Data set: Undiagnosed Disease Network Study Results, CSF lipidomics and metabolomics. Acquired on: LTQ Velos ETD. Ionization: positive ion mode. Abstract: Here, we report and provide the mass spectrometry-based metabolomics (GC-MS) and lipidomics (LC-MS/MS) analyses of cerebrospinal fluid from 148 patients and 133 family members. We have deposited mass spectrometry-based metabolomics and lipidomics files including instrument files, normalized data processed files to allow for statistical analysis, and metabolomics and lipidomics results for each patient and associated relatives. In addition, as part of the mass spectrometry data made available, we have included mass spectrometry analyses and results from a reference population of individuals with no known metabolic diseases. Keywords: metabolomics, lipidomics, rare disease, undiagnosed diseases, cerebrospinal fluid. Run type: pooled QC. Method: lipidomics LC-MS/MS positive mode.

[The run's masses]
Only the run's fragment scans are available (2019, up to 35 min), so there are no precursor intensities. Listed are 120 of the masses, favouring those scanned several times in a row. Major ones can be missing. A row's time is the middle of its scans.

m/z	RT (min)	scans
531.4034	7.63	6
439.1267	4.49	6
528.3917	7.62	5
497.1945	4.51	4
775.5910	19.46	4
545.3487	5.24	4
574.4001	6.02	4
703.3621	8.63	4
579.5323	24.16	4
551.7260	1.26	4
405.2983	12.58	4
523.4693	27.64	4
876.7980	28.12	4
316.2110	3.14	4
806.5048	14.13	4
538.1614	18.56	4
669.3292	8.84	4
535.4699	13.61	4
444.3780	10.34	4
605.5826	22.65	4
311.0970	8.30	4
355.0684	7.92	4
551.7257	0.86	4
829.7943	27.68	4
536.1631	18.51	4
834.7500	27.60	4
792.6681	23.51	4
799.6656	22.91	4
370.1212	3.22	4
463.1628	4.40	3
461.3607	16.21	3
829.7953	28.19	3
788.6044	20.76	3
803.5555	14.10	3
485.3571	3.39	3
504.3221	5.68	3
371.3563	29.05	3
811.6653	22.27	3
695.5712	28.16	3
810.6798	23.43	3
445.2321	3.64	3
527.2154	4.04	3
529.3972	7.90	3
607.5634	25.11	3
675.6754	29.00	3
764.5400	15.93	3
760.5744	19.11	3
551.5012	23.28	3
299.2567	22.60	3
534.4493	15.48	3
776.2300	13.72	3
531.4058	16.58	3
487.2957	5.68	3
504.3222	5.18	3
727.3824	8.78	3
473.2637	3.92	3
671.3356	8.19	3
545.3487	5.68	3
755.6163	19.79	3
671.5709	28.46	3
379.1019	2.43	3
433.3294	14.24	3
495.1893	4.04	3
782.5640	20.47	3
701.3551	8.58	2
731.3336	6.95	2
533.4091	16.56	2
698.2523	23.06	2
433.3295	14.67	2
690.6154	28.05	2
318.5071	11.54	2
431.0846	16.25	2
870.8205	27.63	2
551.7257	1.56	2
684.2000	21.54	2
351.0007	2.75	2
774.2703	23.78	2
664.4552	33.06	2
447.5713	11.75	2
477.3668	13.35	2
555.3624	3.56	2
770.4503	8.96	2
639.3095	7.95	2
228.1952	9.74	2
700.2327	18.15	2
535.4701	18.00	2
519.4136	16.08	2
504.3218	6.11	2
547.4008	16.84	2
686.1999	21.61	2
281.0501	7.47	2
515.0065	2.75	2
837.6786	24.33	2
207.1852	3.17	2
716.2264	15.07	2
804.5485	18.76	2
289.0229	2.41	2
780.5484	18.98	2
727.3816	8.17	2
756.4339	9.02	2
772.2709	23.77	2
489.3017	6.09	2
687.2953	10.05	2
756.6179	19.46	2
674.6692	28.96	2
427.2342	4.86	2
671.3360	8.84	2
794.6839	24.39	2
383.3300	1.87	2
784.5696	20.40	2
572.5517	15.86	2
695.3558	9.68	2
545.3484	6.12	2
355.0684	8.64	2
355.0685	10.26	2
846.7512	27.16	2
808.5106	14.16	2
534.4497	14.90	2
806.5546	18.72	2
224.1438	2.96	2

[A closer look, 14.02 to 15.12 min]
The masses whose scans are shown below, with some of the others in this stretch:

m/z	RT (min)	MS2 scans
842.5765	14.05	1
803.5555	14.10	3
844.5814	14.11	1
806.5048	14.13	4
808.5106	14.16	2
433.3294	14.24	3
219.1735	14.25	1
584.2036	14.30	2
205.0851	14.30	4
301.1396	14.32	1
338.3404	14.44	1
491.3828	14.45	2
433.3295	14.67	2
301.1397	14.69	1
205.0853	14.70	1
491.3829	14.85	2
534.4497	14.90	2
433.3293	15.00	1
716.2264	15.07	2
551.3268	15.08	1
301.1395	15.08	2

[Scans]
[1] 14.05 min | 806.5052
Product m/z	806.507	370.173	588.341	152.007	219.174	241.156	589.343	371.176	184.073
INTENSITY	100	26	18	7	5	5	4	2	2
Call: [M+Na]+ of C48H69N3O6; a weak lead is CC(C)Cc1cc(Cn2c(=O)n(Cc3cc(CC(C)C)c(O)c(C(C)(C)C)c3)c(=O)n(Cc3cc(CC(C)C)c(O)c(C(C)(C)C)c3)c2=O)cc(C(C)(C)C)c1O or something close to it. (p = 0.51). Likely class: Benzene and substituted derivatives.
Fragment ions: 152.007 C3H3N3NaO3+; 219.174 C15H23O+; 241.156 C15H22NaO+; 370.173 C18H25N3NaO4+; 806.507 precursor

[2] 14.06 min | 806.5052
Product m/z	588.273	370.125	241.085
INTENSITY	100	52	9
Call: Ion formula probably C48H69N3NaO6+. This scan alone may not settle the call.

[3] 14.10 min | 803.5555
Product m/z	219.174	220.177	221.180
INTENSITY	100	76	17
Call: [M+NH4]+ of C48H69N3O6; a weak lead is Irganox 3114, CC(C)(C)c1cc(Cn2c(=O)n(Cc3cc(C(C)(C)C)c(O)c(C(C)(C)C)c3)c(=O)n(Cc3cc(C(C)(C)C)c(O)c(C(C)(C)C)c3)c2=O)cc(C(C)(C)C)c1O or something close to it. What was isolated is the M+2 isotope of that ion. (p = 0.52)

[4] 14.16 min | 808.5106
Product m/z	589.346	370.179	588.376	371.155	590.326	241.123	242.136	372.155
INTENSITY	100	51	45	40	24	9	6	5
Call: Ion formula probably C48H69N3NaO6+. What was isolated is the M+2 isotope of that ion. (p = 0.54)

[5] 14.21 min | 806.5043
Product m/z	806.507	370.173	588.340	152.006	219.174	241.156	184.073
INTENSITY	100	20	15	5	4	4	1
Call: [M+Na]+ of C48H69N3O6; a weak lead is CC(C)Cc1cc(Cn2c(=O)n(Cc3cc(CC(C)C)c(O)c(C(C)(C)C)c3)c(=O)n(Cc3cc(CC(C)C)c(O)c(C(C)(C)C)c3)c2=O)cc(C(C)(C)C)c1O or something close to it. (p = 0.51). Likely class: Benzene and substituted derivatives.
Fragment ions: 152.006 C3H3N3NaO3+; 219.174 C15H23O+; 241.156 C15H22NaO+; 370.173 C18H25N3NaO4+; 588.340 C33H47N3NaO5+; 806.507 precursor

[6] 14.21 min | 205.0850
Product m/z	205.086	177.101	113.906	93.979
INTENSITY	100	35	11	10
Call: Ion formula probably C12H13O3+.

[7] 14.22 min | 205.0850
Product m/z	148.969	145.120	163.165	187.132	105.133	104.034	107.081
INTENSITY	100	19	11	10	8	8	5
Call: Ion formula probably C12H13O3+. This scan alone may not settle the call. Some main peaks are unassigned, so the spectrum may be mixed.

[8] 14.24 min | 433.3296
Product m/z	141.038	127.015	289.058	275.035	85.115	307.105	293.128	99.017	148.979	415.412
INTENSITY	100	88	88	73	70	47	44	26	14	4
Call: Ion formula probably C27H45O4+. This scan alone may not settle the call. Some main peaks are unassigned, so the spectrum may be mixed.

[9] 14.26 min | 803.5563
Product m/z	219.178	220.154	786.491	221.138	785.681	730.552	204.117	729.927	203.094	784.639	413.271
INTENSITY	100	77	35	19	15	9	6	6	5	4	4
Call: Ion formula probably C48H73N4O6+. What was isolated is the M+2 isotope of that ion.

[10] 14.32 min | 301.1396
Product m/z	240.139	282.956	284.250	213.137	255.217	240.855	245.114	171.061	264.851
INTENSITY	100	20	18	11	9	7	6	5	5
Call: Ion formula probably C16H22NaO4+. This scan alone may not settle the call.

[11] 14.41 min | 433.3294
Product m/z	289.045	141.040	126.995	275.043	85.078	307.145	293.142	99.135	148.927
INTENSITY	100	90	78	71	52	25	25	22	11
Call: Ion formula probably C27H45O4+. This scan alone may not settle the call. Some main peaks are unassigned, so the spectrum may be mixed.

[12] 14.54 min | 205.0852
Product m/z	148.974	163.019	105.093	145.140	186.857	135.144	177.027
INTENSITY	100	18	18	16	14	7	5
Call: Ion formula probably C12H13O3+. This scan alone may not settle the call. Some main peaks are unassigned, so the spectrum may be mixed.

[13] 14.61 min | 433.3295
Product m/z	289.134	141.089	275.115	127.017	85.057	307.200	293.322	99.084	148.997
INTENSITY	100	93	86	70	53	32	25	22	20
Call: Ion formula probably C27H45O4+. This scan alone may not settle the call. Some main peaks are unassigned, so the spectrum may be mixed.

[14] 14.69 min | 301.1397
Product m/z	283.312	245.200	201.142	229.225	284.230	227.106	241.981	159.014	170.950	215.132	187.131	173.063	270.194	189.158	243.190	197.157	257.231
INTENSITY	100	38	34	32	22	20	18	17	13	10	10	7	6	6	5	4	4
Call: Ion formula probably C16H22NaO4+. This scan alone may not settle the call.

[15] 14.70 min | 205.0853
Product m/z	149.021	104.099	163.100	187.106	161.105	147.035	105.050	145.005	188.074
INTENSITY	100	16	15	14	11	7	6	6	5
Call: Ion formula probably C12H13O3+. This scan alone may not settle the call. Some main peaks are unassigned, so the spectrum may be mixed.

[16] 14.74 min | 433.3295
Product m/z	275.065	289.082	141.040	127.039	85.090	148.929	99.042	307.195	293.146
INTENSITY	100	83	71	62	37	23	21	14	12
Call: Ion formula probably C27H45O4+. This scan alone may not settle the call. Some main peaks are unassigned, so the spectrum may be mixed.

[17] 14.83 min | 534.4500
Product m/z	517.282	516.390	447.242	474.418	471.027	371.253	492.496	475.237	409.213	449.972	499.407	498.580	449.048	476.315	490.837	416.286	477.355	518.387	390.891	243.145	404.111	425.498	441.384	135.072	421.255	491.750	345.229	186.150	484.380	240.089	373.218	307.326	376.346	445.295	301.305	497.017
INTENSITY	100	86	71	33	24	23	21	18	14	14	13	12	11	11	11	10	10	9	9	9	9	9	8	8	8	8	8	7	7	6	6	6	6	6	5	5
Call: Ion formula probably C33H60NO4+. Some main peaks are unassigned, so the spectrum may be mixed.

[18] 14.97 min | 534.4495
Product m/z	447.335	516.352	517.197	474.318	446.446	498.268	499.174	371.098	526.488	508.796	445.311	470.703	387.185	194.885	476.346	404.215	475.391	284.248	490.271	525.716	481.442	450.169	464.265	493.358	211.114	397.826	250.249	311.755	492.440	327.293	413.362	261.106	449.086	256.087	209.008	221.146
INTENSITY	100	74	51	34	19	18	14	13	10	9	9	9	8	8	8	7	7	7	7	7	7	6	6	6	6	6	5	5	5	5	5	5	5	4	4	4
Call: Ion formula probably C33H60NO4+. Some main peaks are unassigned, so the spectrum may be mixed.

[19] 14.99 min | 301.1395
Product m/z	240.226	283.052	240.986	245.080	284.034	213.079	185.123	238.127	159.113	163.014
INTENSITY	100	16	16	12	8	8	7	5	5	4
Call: Ion formula probably C16H22NaO4+. This scan alone may not settle the call.

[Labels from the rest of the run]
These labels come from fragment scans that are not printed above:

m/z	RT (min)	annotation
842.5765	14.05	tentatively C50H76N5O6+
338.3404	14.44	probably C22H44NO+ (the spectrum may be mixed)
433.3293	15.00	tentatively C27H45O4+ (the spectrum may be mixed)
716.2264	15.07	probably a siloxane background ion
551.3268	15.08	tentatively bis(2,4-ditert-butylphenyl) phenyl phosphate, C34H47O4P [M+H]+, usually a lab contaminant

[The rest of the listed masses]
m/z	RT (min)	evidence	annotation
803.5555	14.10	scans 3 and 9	perhaps an isotope peak of C48H73N4O6+
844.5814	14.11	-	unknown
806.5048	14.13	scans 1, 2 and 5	tentatively CC(C)Cc1cc(Cn2c(=O)n(Cc3cc(CC(C)C)c(O)c(C(C)(C)C)c3)c(=O)n(Cc3cc(CC(C)C)c(O)c(C(C)(C)C)c3)c2=O)cc(C(C)(C)C)c1O or an isomer, C48H69N3O6 [M+Na]+, usually a lab contaminant
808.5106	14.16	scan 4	perhaps an isotope peak of C48H69N3NaO6+
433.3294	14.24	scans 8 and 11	tentatively C27H45O4+ (the spectrum may be mixed)
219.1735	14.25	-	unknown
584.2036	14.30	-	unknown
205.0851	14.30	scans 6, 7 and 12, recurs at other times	tentatively C12H13O3+ (perhaps background, or a peak's tail)
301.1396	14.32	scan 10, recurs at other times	tentatively C16H22NaO4+ (perhaps background, or a peak's tail)
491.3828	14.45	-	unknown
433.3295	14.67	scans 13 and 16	tentatively C27H45O4+ (the spectrum may be mixed)
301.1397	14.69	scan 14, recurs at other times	tentatively C16H22NaO4+ (perhaps background, or a peak's tail)
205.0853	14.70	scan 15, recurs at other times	tentatively C12H13O3+ (the spectrum may be mixed) (perhaps background, or a peak's tail)
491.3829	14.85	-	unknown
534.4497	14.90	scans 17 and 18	tentatively C33H60NO4+ (the spectrum may be mixed)
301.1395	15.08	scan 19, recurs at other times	tentatively C16H22NaO4+ (perhaps background, or a peak's tail)